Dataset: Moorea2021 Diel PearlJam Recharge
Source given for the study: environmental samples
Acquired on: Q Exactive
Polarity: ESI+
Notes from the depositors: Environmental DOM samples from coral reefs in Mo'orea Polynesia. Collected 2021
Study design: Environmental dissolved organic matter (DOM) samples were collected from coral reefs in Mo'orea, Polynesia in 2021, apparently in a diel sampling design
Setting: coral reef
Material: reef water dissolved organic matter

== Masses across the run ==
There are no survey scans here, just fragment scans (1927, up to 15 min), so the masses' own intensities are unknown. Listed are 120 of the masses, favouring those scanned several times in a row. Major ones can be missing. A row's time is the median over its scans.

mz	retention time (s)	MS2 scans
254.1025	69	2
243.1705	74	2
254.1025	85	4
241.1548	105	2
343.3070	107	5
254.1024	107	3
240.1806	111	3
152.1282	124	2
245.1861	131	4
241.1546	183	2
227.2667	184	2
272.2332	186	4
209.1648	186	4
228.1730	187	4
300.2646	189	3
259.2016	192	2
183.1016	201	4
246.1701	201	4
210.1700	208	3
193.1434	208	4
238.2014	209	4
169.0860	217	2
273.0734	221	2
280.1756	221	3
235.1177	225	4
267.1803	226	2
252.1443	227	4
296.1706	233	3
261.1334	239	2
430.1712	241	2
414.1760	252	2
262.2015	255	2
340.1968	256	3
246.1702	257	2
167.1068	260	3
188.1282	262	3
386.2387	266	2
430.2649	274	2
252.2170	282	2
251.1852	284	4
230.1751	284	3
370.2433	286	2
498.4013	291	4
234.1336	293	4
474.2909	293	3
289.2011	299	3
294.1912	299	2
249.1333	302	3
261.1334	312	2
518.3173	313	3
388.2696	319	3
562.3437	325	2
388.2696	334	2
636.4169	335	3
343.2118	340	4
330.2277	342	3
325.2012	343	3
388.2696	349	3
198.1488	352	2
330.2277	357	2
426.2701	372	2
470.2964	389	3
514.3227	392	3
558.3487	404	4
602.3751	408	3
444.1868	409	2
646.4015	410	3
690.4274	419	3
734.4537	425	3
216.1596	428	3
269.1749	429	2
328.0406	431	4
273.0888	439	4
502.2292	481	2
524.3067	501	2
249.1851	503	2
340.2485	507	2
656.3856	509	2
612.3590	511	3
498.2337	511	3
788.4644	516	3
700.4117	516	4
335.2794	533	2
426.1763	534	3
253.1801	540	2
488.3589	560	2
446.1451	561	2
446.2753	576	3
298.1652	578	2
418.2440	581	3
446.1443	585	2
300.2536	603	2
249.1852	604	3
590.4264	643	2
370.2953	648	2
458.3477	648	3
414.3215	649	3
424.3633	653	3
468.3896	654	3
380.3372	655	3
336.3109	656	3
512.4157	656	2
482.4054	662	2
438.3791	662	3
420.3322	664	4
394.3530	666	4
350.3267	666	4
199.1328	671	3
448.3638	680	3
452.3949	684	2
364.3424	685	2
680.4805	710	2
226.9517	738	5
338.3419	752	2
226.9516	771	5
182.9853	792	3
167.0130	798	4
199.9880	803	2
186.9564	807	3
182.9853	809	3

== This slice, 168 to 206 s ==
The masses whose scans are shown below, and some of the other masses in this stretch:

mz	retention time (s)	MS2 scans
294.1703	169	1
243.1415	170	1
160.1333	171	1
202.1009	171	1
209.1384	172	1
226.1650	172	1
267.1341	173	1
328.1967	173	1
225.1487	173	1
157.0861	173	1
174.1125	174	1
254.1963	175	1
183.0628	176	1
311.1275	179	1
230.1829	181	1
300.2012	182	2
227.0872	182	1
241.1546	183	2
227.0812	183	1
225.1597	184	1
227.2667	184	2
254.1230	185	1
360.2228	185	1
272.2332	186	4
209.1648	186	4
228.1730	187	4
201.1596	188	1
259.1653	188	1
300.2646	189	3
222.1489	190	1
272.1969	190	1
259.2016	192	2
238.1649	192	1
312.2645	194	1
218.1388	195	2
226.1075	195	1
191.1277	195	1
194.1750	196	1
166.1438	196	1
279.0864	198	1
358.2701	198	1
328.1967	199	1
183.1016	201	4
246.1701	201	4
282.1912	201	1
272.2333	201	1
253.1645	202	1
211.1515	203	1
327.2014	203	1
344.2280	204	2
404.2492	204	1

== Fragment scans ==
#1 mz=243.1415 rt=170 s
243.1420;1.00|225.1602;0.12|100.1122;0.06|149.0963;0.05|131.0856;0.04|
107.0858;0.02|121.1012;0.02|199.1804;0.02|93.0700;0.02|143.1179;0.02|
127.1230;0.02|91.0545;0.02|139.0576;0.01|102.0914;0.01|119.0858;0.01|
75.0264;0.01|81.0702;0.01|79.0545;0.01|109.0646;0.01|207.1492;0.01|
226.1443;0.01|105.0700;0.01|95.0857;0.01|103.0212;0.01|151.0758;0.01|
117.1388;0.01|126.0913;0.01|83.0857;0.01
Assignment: Fragments with one fitting formula: 143.1179 C7H15N2O+, 121.1012 C9H13+, 117.1388 C6H17N2+, 107.0858 C8H11+, 102.0914 C5H12NO+, 95.0857 C7H11+, 93.0700 C7H9+, 83.0857 C6H11+, 81.0702 C6H9+, 79.0545 C6H7+.

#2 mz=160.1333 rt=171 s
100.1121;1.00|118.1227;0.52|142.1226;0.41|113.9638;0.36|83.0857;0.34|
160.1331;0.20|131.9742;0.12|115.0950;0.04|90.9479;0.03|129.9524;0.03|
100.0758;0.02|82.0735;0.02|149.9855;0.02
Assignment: Composition C8H18NO2+; not identified further. (p = 1.00).
Annotated peaks:
- 83.0857 C6H11+ loss of C2H7NO2
- 100.1121 C6H14N+ loss of C2H4O2
- 118.1227 C6H16NO+ loss of C2H2O
- 142.1226 C8H16NO+ loss of H2O
- 160.1331 C8H18NO2+ precursor

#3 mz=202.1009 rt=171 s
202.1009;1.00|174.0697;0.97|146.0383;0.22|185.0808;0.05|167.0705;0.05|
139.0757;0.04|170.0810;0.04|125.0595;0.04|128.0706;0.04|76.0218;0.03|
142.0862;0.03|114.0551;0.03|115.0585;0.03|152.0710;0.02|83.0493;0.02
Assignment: Ion C8H16N3OS+, likely [M+H]+ of C8H15N3OS; structure open. This scan alone may not settle the call. (p = 0.76).
Annotated peaks:
- 146.0383 C4H8N3OS+ loss of C4H8
- 174.0697 C6H12N3OS+ loss of C2H4
- 202.1009 C8H16N3OS+ precursor

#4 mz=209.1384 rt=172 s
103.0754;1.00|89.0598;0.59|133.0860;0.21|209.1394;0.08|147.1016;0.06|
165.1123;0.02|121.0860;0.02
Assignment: Composition C9H21O5+; not identified further. (p = 1.00). Class: Organooxygen compounds.
Annotated peaks:
- 89.0598 C4H9O2+ loss of C5H12O3
- 103.0754 C5H11O2+ loss of C4H10O3
- 133.0860 C6H13O3+ loss of C3H8O2
- 147.1016 C7H15O3+ loss of C2H6O2
- 209.1394 C9H21O5+ precursor

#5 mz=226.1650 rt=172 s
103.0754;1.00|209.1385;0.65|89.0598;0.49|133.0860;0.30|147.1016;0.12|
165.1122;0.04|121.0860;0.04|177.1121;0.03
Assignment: Likely COCCOCCOCCOCCO (C9H20O5, [M+NH4]+). (p = 0.81). Class: Organooxygen compounds.
Chance of each structure for C9H20O5 [M+NH4]+:
- COCCOCCOCCOCCO, p=0.81
- not listed, p=0.19
Annotated peaks:
- 89.0598 C4H9O2+
- 103.0754 C5H11O2+
- 133.0860 C6H13O3+
- 147.1016 C7H15O3+
- 165.1122 C7H17O4+ loss of C2H7NO
- 209.1385 C9H21O5+ loss of NH3

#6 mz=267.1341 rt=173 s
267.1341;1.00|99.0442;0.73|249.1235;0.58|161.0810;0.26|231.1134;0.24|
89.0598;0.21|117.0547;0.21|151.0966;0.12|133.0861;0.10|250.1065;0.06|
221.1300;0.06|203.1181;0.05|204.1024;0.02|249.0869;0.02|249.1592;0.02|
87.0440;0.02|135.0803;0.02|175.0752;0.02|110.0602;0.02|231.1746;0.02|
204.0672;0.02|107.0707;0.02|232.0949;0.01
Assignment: Ion C13H19N2O4+, likely [M+H]+ of C13H18N2O4; structure open. (p = 0.83).
Annotated peaks:
- 89.0598 C4H9O2+ loss of C9H10N2O2
- 99.0442 C5H7O2+ loss of C8H12N2O2
- 117.0547 C5H9O3+ loss of C8H10N2O
- 133.0861 C6H13O3+ loss of C7H6N2O
- 151.0966 C6H15O4+ loss of C7H4N2
- 161.0810 C7H13O4+ loss of C6H6N2
- 203.1181 C12H15N2O+ loss of CH2O2 + H2O
- 231.1134 C13H15N2O2+ loss of 2 H2O
- 249.1235 C13H17N2O3+ loss of H2O
- 250.1065 C13H16NO4+ loss of NH3
- 267.1341 C13H19N2O4+ precursor

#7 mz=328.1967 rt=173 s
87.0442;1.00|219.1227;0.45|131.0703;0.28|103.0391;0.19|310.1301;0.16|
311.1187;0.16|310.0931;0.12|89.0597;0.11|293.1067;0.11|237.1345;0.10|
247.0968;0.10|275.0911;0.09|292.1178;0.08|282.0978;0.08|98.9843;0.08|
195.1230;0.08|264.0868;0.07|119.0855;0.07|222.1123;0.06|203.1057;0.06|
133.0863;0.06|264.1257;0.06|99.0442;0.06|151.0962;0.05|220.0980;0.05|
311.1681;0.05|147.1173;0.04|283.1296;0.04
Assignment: Ion C13H30NO8+, likely [M+NH4]+ of C13H26O8; structure open. (p = 0.94).
Annotated peaks:
- 87.0442 C4H7O2+
- 89.0597 C4H9O2+
- 99.0442 C5H7O2+
- 103.0391 C4H7O3+
- 119.0855 C9H11+
- 131.0703 C6H11O3+
- 133.0863 C6H13O3+ loss of C7H17NO5
- 147.1173 C11H15+
- 151.0962 C6H15O4+ loss of C7H15NO4
- 195.1230 C8H19O5+ loss of C5H11NO3
- 219.1227 C10H19O5+
- 237.1345 C10H21O6+ loss of C3H9NO2

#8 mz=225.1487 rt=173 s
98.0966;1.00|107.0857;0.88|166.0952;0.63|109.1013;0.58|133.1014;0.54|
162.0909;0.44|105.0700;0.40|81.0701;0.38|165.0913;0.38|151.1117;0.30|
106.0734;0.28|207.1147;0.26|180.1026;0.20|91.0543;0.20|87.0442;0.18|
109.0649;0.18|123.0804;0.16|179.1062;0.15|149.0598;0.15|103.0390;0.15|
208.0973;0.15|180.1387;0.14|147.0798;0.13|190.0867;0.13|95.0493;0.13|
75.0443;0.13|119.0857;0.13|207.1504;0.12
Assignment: Ion C13H21O3+, likely [M+H]+ of C13H20O3; structure open. (p = 0.77).
Annotated peaks:
- 75.0443 C3H7O2+ loss of C10H14O
- 81.0701 C6H9+ loss of C7H12O3
- 87.0442 C4H7O2+ loss of C9H14O
- 91.0543 C7H7+ loss of C6H14O3
- 95.0493 C6H7O+ loss of C7H14O2
- 103.0390 C4H7O3+ loss of C9H14
- 105.0700 C8H9+ loss of C5H12O3
- 107.0857 C8H11+ loss of C5H10O3
- 109.0649 C7H9O+ loss of C6H12O2
- 109.1013 C8H13+ loss of C5H8O3
- 119.0857 C9H11+ loss of C4H10O3
- 123.0804 C8H11O+ loss of C5H10O2
- 133.1014 C10H13+ loss of C3H8O3
- 147.0798 C10H11O+
- 151.1117 C10H15O+ loss of C3H6O2
- 165.0913 C10H13O2+ loss of C3H8O
- 179.1062 C11H15O2+ loss of C2H6O

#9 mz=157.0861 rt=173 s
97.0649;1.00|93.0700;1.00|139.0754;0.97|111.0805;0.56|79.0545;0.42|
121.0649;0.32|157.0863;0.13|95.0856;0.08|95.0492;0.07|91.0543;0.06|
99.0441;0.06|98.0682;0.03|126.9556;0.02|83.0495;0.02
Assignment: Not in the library, but it fragments like Terrein (CC=CC1=CC(=O)C(O)C1O) offset by +2.0157 = +H2. That gives C8H12O3 ([M+H]+). Treat the relationship as a lead only.
Annotated peaks:
- 79.0545 C6H7+ loss of C2H6O3
- 91.0543 C7H7+
- 93.0700 C7H9+ loss of CH2O2 + H2O
- 95.0492 C6H7O+ loss of C2H6O2
- 95.0856 C7H11+ loss of CH2O3
- 97.0649 C6H9O+ loss of C2H4O2
- 111.0805 C7H11O+ loss of CH2O2
- 121.0649 C8H9O+ loss of 2 H2O
- 139.0754 C8H11O2+ loss of H2O
- 157.0863 C8H13O3+ precursor

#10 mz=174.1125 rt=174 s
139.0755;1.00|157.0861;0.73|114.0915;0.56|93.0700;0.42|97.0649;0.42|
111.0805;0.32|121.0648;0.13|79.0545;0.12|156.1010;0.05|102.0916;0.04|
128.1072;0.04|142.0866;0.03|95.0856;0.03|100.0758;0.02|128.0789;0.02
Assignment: Appears at about the same time as scan 9, and together they fit one molecule, C8H12O3, as [M+H]+ there and [M+NH4]+ here. That would make the ion C8H16NO3+.
Annotated peaks:
- 79.0545 C6H7+
- 93.0700 C7H9+
- 97.0649 C6H9O+ loss of C2H7NO2
- 111.0805 C7H11O+ loss of CH5NO2
- 121.0648 C8H9O+ loss of 2 H2O + NH3
- 139.0755 C8H11O2+ loss of H2O + NH3
- 157.0861 C8H13O3+ loss of NH3

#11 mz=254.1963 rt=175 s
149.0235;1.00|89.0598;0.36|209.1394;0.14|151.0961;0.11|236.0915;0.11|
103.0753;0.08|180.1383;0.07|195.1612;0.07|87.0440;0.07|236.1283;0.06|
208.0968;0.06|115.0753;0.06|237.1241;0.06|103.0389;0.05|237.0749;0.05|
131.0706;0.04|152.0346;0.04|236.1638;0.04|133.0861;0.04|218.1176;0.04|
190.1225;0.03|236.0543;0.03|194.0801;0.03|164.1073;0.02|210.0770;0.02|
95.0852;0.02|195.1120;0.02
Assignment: Tentative composition C11H28NO5+. This scan alone may not settle the call.

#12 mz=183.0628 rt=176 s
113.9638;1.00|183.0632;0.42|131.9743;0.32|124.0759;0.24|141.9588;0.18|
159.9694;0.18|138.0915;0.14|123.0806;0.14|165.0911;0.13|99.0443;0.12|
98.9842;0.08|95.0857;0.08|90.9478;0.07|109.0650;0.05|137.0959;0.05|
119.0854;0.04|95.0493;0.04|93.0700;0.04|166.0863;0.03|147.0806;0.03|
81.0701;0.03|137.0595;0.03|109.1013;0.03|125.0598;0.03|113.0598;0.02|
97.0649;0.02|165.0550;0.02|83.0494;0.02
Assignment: Tentative composition C7H12NaO4+. This scan alone may not settle the call. Much of the strong signal is not assigned to this ion.

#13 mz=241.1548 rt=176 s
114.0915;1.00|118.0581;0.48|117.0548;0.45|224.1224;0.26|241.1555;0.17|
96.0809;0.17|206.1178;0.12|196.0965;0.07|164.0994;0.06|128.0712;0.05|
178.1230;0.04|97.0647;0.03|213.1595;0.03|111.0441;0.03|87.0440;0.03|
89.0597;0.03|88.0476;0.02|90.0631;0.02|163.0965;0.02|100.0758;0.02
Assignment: Tentative composition C12H21N2O3+. (p = 0.55).
Annotated peaks:
- 96.0809 C6H10N+ loss of C6H11NO3
- 114.0915 C6H12NO+ loss of C6H9NO2
- 117.0548 C5H9O3+ loss of C7H12N2
- 128.0712 C6H10NO2+ loss of C6H11NO
- 178.1230 C11H16NO+ loss of CH5NO2
- 196.0965 C10H14NO3+ loss of C2H7N
- 206.1178 C12H16NO2+ loss of H2O + NH3
- 241.1555 C12H21N2O3+ precursor

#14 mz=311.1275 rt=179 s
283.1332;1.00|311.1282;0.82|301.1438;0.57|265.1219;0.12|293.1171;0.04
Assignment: Composition C19H19O4+; not identified further. (p = 0.98).
Annotated peaks:
- 265.1219 C18H17O2+ loss of CH2O2
- 283.1332 C18H19O3+ loss of CO
- 293.1171 C19H17O3+ loss of H2O
- 311.1282 C19H19O4+ precursor

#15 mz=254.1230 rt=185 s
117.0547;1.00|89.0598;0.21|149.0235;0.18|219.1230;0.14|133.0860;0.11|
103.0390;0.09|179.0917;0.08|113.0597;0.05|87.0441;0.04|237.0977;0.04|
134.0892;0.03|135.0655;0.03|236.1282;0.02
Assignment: Ion C9H20NO7+, likely [M+NH4]+ of C9H16O7; structure open. (p = 0.95). Class: Carboxylic acids and derivatives.
Annotated peaks:
- 87.0441 C4H7O2+ loss of C5H13NO5
- 89.0598 C4H9O2+ loss of C5H11NO5
- 103.0390 C4H7O3+ loss of C5H13NO4
- 113.0597 C6H9O2+
- 117.0547 C5H9O3+ loss of C4H11NO4
- 133.0860 C6H13O3+ loss of C3H7NO4
- 179.0917 C7H15O5+ loss of C2H5NO2

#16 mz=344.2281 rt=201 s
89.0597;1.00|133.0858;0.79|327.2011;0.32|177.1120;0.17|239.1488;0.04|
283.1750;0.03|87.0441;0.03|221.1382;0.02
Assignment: Best structure, with high confidence: heptaethylene glycol, OCCOCCOCCOCCOCCOCCOCCO (C14H30O8, [M+NH4]+). (p = 0.96). Class: Organooxygen compounds.
Chance of each structure for C14H30O8 [M+NH4]+:
- heptaethylene glycol, OCCOCCOCCOCCOCCOCCOCCO, p=0.96
- not listed, p=0.04
Annotated peaks:
- 89.0597 C4H9O2+
- 133.0858 C6H13O3+
- 177.1120 C8H17O4+
- 327.2011 C14H31O8+ loss of NH3

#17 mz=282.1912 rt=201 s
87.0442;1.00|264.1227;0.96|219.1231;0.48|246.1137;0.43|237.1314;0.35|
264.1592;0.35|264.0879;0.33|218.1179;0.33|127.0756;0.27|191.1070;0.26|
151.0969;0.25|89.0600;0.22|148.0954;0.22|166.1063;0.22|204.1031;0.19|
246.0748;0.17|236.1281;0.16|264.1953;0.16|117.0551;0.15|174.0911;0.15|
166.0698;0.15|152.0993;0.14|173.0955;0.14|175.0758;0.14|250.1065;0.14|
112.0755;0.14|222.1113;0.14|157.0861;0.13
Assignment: Tentative composition C12H28NO6+.

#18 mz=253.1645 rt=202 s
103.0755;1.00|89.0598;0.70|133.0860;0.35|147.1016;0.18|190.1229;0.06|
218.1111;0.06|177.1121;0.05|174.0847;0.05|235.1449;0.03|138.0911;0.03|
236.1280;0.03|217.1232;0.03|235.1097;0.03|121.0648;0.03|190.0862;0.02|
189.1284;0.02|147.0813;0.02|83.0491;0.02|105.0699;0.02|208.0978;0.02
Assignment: [M+H]+ of C11H24O6; a weak lead is 2,5,8,11,14-Pentaoxahexadecan-16-ol, COCCOCCOCCOCCOCCO or something close to it. (p = 0.55). Class: Organooxygen compounds.
Chance of each structure for C11H24O6 [M+H]+:
- 2,5,8,11,14-Pentaoxahexadecan-16-ol, COCCOCCOCCOCCOCCO, p=0.21
- not listed, p=0.79
Annotated peaks:
- 89.0598 C4H9O2+ loss of C7H16O4
- 103.0755 C5H11O2+ loss of C6H14O4
- 133.0860 C6H13O3+ loss of C5H12O3
- 147.1016 C7H15O3+ loss of C4H10O3
- 177.1121 C8H17O4+ loss of C3H8O2

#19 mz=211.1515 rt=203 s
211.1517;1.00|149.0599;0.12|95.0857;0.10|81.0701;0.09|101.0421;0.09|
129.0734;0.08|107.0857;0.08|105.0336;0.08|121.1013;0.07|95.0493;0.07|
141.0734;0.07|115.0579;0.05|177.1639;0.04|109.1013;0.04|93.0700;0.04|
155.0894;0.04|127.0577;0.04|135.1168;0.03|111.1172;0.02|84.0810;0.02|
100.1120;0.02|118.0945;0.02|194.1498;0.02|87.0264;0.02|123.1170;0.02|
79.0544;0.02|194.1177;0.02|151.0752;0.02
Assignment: Mass differences fit H2S to 177.1639, C4H8 to 155.0894. Fragments with one fitting formula: 135.1168 C10H15+, 123.1170 C9H15+, 121.1013 C9H13+, 111.1172 C8H15+, 109.1013 C8H13+, 107.0857 C8H11+, 100.1120 C6H14N+, 95.0857 C7H11+, 93.0700 C7H9+, 84.0810 C5H10N+, 81.0701 C6H9+, 79.0544 C6H7+. Possible markers: 84.0810 (lysine or pipecolate immonium).

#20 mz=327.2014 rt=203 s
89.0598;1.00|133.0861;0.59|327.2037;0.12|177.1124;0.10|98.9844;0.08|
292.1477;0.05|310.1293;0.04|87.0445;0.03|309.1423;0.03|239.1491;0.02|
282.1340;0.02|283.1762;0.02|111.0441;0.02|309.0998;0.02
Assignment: Appears at about the same time as scan 16, and the two masses fit one molecule, C14H30O8, as [M+NH4]+ there and [M+H]+ here. [M+H]+ of C14H30O8; a weak lead is heptaethylene glycol, OCCOCCOCCOCCOCCOCCOCCO or something close to it. (p = 0.69).
Chance of each structure for C14H30O8 [M+H]+:
- heptaethylene glycol, OCCOCCOCCOCCOCCOCCOCCO, p=0.14
- not listed, p=0.86
Annotated peaks:
- 89.0598 C4H9O2+
- 133.0861 C6H13O3+ loss of C8H18O5
- 177.1124 C8H17O4+ loss of C6H14O4
- 327.2037 C14H31O8+ precursor

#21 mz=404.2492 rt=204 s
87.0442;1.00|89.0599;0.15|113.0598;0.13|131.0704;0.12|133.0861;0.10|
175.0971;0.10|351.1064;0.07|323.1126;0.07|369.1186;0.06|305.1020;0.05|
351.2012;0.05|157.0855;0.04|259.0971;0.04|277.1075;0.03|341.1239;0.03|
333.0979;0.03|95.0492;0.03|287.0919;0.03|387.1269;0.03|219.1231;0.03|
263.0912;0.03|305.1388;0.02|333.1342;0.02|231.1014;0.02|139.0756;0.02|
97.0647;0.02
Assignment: Tentative composition C16H38NO10+. Another ion of the same compound would help confirm this. (p = 0.79).
Annotated peaks:
- 87.0442 C4H7O2+
- 89.0599 C4H9O2+
- 113.0598 C6H9O2+
- 131.0704 C6H11O3+
- 133.0861 C6H13O3+
- 175.0971 C8H15O4+
- 351.2012 C16H31O8+ loss of 2 H2O + NH3

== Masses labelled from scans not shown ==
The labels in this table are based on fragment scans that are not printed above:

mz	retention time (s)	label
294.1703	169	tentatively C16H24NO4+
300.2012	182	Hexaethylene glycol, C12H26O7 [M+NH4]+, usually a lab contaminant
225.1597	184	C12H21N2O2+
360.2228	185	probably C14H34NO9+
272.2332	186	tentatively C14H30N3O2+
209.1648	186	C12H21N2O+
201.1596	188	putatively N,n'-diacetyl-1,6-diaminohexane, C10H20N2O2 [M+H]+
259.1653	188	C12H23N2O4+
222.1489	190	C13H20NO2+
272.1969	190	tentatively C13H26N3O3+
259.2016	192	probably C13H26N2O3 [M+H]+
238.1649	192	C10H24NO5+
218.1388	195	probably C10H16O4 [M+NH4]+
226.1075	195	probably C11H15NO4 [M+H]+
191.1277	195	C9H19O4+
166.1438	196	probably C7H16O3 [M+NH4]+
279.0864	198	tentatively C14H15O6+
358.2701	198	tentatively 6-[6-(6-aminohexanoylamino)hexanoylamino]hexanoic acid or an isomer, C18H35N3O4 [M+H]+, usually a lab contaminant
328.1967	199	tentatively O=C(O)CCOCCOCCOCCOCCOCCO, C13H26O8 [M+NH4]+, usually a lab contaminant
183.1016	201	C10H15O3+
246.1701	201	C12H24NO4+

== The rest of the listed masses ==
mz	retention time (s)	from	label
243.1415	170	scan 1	unknown
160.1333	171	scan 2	C8H18NO2+
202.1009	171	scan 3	probably C8H15N3OS [M+H]+
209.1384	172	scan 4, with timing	probably [M+H]+ of the molecule that gives 226.1650 (likely COCCOCCOCCOCCO), usually a lab contaminant
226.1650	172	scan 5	likely COCCOCCOCCOCCO, C9H20O5 [M+NH4]+, usually a lab contaminant
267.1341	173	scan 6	probably C13H18N2O4 [M+H]+
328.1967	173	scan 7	probably C13H26O8 [M+NH4]+
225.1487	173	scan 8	probably C13H20O3 [M+H]+
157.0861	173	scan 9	probably C8H12O3 [M+H]+
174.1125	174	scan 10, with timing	probably [M+NH4]+ of the molecule that gives 157.0861 (C8H12O3)
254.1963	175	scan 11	tentatively C11H28NO5+
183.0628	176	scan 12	tentatively C7H12NaO4+ (the spectrum may be mixed)
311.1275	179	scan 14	C19H19O4+
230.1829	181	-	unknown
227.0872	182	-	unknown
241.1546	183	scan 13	tentatively C12H21N2O3+
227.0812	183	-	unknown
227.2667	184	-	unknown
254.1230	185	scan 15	probably C9H16O7 [M+NH4]+
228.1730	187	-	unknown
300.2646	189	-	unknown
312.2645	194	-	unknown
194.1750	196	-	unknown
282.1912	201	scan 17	tentatively C12H28NO6+
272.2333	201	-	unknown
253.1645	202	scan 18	tentatively 2,5,8,11,14-Pentaoxahexadecan-16-ol or an isomer, C11H24O6 [M+H]+, usually a lab contaminant
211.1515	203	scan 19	unknown
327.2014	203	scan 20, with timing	probably [M+H]+ of the molecule that gives 344.2280 (heptaethylene glycol), usually a lab contaminant
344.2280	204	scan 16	heptaethylene glycol, C14H30O8 [M+NH4]+, usually a lab contaminant
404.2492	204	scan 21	tentatively C16H38NO10+

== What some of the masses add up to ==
- At 172 s, 2 masses probably come from one molecule, likely COCCOCCOCCOCCO (C9H20O5), usually a lab contaminant: 226.1650 [M+NH4]+ and 209.1384 [M+H]+.
- At 173 s, 2 masses probably come from one molecule, C8H12O3: 157.0861 [M+H]+ and 174.1125 [M+NH4]+.
- At 204 s, 2 masses probably come from one molecule, heptaethylene glycol (C14H30O8), usually a lab contaminant: 344.2280 [M+NH4]+ and 327.2014 [M+H]+.